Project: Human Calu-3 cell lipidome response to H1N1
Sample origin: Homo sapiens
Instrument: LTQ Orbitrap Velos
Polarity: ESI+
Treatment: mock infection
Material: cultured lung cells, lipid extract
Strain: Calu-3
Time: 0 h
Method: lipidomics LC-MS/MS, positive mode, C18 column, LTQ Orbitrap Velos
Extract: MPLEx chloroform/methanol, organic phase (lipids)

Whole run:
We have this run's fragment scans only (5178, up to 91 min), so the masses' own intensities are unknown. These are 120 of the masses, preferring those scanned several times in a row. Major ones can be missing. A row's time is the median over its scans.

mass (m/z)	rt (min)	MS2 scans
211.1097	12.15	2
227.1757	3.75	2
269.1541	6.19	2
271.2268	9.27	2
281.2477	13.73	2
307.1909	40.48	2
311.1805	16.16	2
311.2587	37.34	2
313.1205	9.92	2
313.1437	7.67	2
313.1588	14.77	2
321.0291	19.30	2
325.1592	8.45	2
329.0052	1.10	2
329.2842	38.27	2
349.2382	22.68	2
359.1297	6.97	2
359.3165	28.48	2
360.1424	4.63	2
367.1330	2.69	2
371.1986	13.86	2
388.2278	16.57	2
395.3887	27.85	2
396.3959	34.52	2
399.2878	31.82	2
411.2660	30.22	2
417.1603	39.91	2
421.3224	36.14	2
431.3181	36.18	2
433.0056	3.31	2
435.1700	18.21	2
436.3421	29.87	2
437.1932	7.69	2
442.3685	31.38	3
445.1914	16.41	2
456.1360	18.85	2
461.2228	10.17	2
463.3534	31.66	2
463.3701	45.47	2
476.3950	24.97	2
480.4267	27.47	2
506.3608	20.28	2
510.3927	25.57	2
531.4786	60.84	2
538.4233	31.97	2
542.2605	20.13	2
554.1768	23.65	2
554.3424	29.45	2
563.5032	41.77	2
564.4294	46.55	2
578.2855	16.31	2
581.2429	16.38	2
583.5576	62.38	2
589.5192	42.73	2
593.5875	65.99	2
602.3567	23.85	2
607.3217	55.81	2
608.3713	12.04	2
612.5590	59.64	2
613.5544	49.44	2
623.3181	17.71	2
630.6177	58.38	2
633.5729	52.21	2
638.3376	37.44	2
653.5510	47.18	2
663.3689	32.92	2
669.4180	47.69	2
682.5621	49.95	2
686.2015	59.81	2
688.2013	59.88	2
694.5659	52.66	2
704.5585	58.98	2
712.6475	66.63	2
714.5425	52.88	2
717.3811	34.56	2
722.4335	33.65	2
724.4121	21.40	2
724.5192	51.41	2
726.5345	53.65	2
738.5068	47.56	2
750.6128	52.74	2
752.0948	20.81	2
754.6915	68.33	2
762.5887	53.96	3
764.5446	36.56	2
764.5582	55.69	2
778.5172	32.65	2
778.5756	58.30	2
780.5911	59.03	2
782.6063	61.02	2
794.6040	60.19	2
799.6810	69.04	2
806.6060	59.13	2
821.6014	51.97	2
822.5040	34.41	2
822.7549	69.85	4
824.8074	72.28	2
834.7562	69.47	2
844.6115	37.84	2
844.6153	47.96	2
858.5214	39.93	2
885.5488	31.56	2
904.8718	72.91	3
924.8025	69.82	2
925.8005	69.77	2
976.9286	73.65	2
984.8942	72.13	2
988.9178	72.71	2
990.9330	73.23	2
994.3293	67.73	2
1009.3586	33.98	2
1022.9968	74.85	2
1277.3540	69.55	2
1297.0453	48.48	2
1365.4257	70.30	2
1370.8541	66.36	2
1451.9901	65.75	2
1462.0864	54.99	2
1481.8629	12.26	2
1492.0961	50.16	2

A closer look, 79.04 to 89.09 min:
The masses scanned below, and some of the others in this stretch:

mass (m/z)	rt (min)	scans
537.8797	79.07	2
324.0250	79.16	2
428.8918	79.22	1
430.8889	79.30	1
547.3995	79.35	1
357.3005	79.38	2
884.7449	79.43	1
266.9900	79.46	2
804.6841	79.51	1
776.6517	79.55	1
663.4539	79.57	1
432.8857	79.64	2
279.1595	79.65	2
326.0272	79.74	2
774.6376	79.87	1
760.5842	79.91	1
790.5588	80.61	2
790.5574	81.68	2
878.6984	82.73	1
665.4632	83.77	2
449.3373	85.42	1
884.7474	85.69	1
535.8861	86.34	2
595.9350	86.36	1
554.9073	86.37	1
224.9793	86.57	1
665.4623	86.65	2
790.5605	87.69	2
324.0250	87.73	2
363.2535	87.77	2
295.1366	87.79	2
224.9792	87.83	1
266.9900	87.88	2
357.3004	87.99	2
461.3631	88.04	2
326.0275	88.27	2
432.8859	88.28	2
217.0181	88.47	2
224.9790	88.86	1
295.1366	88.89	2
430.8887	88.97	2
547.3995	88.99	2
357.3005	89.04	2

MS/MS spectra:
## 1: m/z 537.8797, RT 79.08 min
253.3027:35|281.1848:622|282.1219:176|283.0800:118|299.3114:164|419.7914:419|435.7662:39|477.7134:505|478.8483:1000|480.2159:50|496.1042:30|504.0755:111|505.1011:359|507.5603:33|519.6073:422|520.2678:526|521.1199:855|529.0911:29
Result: Reads as inorganic or metal-containing ion. This scan alone may not settle the call.

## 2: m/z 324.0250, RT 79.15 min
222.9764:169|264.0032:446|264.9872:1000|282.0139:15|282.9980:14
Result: Reads as inorganic or metal-containing ion. This scan alone may not settle the call.

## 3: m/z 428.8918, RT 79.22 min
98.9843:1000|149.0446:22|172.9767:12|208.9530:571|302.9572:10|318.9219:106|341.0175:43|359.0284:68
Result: Likely Tris(1,3-dichloro-2-propyl) phosphate, O=P(OC(CCl)CCl)(OC(CCl)CCl)OC(CCl)CCl or a close isomer (C9H15Cl6O4P, [M+H]+). Class: Organic phosphoric acids and derivatives.
Peaks: 208.9530 = C3H8Cl2O4P+
Chance of each structure for C9H15Cl6O4P [M+H]+: Tris(1,3-dichloro-2-propyl) phosphate, O=P(OC(CCl)CCl)(OC(CCl)CCl)OC(CCl)CCl: 0.40 | not listed: 0.60

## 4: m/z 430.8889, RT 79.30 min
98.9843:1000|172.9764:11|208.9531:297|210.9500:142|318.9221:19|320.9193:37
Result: Reads as inorganic or metal-containing ion.

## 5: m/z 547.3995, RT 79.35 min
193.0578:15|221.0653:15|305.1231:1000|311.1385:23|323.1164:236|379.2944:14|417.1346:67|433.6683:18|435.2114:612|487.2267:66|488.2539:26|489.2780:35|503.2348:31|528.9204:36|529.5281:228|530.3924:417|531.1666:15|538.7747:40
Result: The ion is C33H55O6+. This scan alone may not settle the call. Much of the strong signal is not assigned to this ion.

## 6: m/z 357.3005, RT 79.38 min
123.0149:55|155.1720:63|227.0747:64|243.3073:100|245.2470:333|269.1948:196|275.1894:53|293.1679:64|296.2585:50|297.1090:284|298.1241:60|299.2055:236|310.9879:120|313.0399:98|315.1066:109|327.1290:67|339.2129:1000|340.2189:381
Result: Tentative composition C21H41O4+. Much of the strong signal is not assigned to this ion.

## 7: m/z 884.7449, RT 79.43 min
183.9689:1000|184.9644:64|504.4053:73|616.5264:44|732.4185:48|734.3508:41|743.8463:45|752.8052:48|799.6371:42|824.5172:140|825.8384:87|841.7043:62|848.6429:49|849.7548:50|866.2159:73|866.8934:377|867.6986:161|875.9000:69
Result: Tentative composition C52H103NO7P+. This scan alone may not settle the call. Much of the strong signal is not assigned to this ion.

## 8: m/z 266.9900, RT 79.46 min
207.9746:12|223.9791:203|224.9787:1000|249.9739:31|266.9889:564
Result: Reads as inorganic or metal-containing ion.

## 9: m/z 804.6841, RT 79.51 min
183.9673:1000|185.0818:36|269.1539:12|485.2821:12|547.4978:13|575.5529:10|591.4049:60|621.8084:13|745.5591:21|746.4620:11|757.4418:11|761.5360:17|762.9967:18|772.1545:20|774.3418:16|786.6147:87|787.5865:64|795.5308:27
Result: Tentative composition C46H95NO7P+. This scan alone may not settle the call. Much of the strong signal is not assigned to this ion.

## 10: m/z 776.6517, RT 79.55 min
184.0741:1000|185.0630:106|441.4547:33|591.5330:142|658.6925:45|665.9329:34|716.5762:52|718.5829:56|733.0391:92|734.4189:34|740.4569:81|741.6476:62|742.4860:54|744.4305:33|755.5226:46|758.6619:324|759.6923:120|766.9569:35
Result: [M+H]+ of PC O-36:0, C44H90NO7P (rule-based lipid annotation). Sum composition; the individual chains are not resolved.
Peaks: 184.0741 = C5H15NO4P+

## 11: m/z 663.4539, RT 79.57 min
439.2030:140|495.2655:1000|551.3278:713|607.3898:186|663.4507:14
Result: [M+H]+ of C42H63O4P, probably Tris(2,4-di-tert-butylphenyl)phosphate, CC(C)(C)c1ccc(OP(=O)(Oc2ccc(C(C)(C)C)cc2C(C)(C)C)Oc2ccc(C(C)(C)C)cc2C(C)(C)C)c(C(C)(C)C)c1. Class: Organic phosphoric acids and derivatives.
Peaks: 663.4507 = C42H64O4P+ (precursor) | 607.3898 = C38H56O4P+ | 551.3278 = C34H48O4P+ | 495.2655 = C30H40O4P+ | 439.2030 = C26H32O4P+
Chance of each structure for C42H63O4P [M+H]+: Tris(2,4-di-tert-butylphenyl)phosphate, CC(C)(C)c1ccc(OP(=O)(Oc2ccc(C(C)(C)C)cc2C(C)(C)C)Oc2ccc(C(C)(C)C)cc2C(C)(C)C)c(C(C)(C)C)c1: 0.80 | tris(3,5-ditert-butylphenyl) phosphate, CC(C)(C)c1cc(OP(=O)(Oc2cc(C(C)(C)C)cc(C(C)(C)C)c2)Oc2cc(C(C)(C)C)cc(C(C)(C)C)c2)cc(C(C)(C)C)c1: 0.04 | not listed: 0.16

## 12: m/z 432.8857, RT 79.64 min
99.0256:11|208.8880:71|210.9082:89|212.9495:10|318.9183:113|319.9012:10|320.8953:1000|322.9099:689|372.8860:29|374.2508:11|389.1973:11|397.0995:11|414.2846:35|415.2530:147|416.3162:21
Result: Reads as inorganic or metal-containing ion. This scan alone may not settle the call.

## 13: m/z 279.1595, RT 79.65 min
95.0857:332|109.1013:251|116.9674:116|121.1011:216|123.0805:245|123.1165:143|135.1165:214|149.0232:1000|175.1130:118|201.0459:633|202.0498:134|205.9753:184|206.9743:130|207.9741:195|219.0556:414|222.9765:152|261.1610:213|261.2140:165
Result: Likely formula C16H22O4 ([M+H]+, ion C16H23O4+). Class: Benzene and substituted derivatives.
Peaks: 149.0232 = C8H5O3+ | 135.1165 = C10H15+ | 123.1165 = C9H15+ | 123.0805 = C8H11O+ | 121.1011 = C9H13+ | 109.1013 = C8H13+ | 95.0857 = C7H11+

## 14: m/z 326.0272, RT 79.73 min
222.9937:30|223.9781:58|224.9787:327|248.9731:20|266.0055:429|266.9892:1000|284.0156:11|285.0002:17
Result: Mass differences fit C2H4O2 to 266.0055. Candidate ion formulas, none certain: C12H12N3O4S2+, score 0.25.

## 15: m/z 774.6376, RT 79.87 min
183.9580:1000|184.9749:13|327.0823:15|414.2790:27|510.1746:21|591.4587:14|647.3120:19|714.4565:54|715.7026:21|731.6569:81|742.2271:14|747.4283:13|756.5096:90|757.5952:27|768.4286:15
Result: Tentative composition C44H89NO7P+. This scan alone may not settle the call. Much of the strong signal is not assigned to this ion.

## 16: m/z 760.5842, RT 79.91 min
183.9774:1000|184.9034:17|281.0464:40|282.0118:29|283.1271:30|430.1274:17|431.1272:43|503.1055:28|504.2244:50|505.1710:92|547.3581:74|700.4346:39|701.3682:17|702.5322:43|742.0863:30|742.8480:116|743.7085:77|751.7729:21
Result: Tentative composition C42H83NO8P+. Class: Glycerophospholipids.

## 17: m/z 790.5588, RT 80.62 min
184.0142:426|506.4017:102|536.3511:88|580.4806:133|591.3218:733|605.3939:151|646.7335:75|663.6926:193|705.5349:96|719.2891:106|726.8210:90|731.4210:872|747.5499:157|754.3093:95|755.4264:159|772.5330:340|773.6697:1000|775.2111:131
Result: The ion is C42H81NO10P+. This scan alone may not settle the call.

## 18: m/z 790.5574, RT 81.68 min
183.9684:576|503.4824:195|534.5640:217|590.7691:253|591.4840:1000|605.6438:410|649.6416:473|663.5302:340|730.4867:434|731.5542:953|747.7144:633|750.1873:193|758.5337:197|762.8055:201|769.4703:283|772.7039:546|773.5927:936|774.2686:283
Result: The ion is C42H81NO10P+. This scan alone may not settle the call.

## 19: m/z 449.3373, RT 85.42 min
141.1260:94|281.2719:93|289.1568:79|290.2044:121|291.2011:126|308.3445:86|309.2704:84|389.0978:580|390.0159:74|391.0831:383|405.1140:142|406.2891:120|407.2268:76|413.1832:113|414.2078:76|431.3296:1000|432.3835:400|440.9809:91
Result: Tentative composition C26H45N2O4+.

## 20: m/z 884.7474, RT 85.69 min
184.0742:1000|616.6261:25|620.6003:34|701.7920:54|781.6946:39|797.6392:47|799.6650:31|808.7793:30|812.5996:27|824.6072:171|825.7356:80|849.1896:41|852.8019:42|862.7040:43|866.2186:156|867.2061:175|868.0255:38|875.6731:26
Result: Level 3: PC O-44:2 | C52H102NO7P | [M+H]+.
Peaks: 797.6392 = C47H90O7P+ | 701.7920 = C50H101+ | 184.0742 = C5H15NO4P+

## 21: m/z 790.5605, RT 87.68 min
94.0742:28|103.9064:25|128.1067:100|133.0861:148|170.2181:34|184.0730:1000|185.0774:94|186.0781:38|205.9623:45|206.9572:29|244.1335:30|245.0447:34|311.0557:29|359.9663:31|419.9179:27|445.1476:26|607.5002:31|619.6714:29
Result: Likely formula C42H80NO10P ([M+H]+, ion C42H81NO10P+). Class: Glycerophospholipids.
Peaks: 184.0730 = C5H15NO4P+ | 128.1067 = C7H14NO+

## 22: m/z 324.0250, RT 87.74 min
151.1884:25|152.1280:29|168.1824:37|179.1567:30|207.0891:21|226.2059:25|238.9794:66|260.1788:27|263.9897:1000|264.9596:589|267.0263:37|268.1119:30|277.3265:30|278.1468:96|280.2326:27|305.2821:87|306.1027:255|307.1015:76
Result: Reads as inorganic or metal-containing ion. This scan alone may not settle the call.

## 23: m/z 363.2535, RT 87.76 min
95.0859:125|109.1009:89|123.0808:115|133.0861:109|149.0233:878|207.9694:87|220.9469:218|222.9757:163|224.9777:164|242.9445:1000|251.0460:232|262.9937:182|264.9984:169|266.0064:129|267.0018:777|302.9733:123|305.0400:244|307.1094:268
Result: Tentative composition C22H35O4+. Much of the strong signal is not assigned to this ion.

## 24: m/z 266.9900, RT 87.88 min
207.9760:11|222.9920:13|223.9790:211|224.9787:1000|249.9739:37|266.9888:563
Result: Reads as inorganic or metal-containing ion.

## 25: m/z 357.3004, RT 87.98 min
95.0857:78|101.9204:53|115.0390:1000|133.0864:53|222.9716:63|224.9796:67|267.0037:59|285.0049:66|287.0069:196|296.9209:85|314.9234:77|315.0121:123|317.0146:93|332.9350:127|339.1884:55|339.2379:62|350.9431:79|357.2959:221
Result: Likely formula C21H40O4 ([M+H]+, ion C21H41O4+). Class: Fatty Acyls.
Peaks: 357.2959 = C21H41O4+ (precursor) | 115.0390 = C5H7O3+ | 95.0857 = C7H11+
Chance of each structure for C21H40O4 [M+H]+: 5-hexadecoxy-5-oxopentanoic acid, CCCCCCCCCCCCCCCCOC(=O)CCCC(=O)O: 0.13 | bis(2-ethylhexyl) pentanedioate, CCCCC(CC)COC(=O)CCCC(=O)OCC(CC)CCCC: 0.07 | not listed: 0.80

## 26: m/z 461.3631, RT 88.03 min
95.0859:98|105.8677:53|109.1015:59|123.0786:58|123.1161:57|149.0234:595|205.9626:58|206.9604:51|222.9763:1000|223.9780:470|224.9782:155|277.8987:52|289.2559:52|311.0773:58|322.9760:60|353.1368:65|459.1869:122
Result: Fragments with one fitting formula: 109.1015 C8H13+, 95.0859 C7H11+.

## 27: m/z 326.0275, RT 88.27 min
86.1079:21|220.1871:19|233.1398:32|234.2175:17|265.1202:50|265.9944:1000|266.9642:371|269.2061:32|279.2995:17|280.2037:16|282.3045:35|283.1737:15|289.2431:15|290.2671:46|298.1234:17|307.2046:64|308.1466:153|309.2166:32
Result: Reads as inorganic or metal-containing ion. This scan alone may not settle the call.

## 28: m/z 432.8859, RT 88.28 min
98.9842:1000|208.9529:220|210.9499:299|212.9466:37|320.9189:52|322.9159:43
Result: Reads as inorganic or metal-containing ion.

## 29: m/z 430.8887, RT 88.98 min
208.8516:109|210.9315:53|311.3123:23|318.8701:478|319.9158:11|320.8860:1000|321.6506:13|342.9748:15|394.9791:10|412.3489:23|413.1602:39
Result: Reads as inorganic or metal-containing ion.

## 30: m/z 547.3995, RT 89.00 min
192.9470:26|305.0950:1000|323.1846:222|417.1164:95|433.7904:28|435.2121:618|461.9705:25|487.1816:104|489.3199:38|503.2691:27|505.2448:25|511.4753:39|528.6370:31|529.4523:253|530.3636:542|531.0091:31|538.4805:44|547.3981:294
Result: The ion is C33H55O6+. This scan alone may not settle the call. Much of the strong signal is not assigned to this ion.

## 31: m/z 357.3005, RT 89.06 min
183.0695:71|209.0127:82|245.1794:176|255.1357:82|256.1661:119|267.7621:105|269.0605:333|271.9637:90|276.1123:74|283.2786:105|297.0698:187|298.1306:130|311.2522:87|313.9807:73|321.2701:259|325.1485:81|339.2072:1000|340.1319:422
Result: Tentative composition C21H41O4+.

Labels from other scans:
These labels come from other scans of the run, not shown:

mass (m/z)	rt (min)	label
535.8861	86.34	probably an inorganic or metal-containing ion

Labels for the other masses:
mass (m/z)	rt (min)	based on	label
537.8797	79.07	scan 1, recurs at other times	probably an inorganic or metal-containing ion (perhaps background, or a peak's tail)
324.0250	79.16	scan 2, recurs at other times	probably an inorganic or metal-containing ion (perhaps background, or a peak's tail)
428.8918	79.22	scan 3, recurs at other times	likely Tris(1,3-dichloro-2-propyl) phosphate or an isomer, C9H15Cl6O4P [M+H]+, usually a lab contaminant (perhaps background, or a peak's tail)
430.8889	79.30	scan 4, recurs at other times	probably an inorganic or metal-containing ion (perhaps background, or a peak's tail)
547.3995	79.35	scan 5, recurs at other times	probably C33H55O6+ (the spectrum may be mixed) (perhaps background, or a peak's tail)
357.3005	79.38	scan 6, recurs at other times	tentatively C21H41O4+ (the spectrum may be mixed) (perhaps background, or a peak's tail)
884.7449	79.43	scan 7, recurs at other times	tentatively C52H103NO7P+ (the spectrum may be mixed) (perhaps background, or a peak's tail)
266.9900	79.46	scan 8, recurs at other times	probably an inorganic or metal-containing ion (perhaps background, or a peak's tail)
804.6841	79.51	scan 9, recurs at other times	tentatively C46H95NO7P+ (the spectrum may be mixed) (perhaps background, or a peak's tail)
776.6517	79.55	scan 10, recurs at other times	PC O-36:0, C44H90NO7P [M+H]+ (perhaps background, or a peak's tail)
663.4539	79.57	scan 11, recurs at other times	likely Tris(2,4-di-tert-butylphenyl)phosphate, C42H63O4P [M+H]+, usually a lab contaminant (perhaps background, or a peak's tail)
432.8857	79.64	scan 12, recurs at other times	probably an inorganic or metal-containing ion (perhaps background, or a peak's tail)
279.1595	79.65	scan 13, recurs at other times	probably C16H22O4 [M+H]+ (perhaps background, or a peak's tail)
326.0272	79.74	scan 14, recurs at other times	unknown (perhaps background, or a peak's tail)
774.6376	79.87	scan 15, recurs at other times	tentatively C44H89NO7P+ (the spectrum may be mixed) (perhaps background, or a peak's tail)
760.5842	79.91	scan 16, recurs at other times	tentatively C42H83NO8P+ (perhaps background, or a peak's tail)
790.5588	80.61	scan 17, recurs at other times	probably C42H81NO10P+ (perhaps background, or a peak's tail)
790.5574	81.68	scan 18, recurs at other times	probably C42H81NO10P+ (perhaps background, or a peak's tail)
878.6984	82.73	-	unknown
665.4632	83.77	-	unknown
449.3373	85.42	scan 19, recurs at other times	tentatively C26H45N2O4+ (perhaps background, or a peak's tail)
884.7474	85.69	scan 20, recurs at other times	PC O-44:2, C52H102NO7P [M+H]+ (perhaps background, or a peak's tail)
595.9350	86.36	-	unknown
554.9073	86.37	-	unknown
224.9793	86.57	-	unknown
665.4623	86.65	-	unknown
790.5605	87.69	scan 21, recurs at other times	probably C42H80NO10P [M+H]+ (perhaps background, or a peak's tail)
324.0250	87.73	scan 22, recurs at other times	probably an inorganic or metal-containing ion (perhaps background, or a peak's tail)
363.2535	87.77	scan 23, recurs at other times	tentatively C22H35O4+ (the spectrum may be mixed) (perhaps background, or a peak's tail)
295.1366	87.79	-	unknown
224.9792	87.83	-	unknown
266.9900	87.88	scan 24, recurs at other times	probably an inorganic or metal-containing ion (perhaps background, or a peak's tail)
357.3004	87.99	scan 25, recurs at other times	probably C21H40O4 [M+H]+ (perhaps background, or a peak's tail)
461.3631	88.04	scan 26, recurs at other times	unknown (perhaps background, or a peak's tail)
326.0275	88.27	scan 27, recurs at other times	probably an inorganic or metal-containing ion (perhaps background, or a peak's tail)
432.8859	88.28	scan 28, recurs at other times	probably an inorganic or metal-containing ion (perhaps background, or a peak's tail)
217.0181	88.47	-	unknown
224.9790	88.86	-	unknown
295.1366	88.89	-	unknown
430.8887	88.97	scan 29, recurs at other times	probably an inorganic or metal-containing ion (perhaps background, or a peak's tail)
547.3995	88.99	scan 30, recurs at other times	probably C33H55O6+ (the spectrum may be mixed) (perhaps background, or a peak's tail)
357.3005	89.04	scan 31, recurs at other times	tentatively C21H41O4+ (perhaps background, or a peak's tail)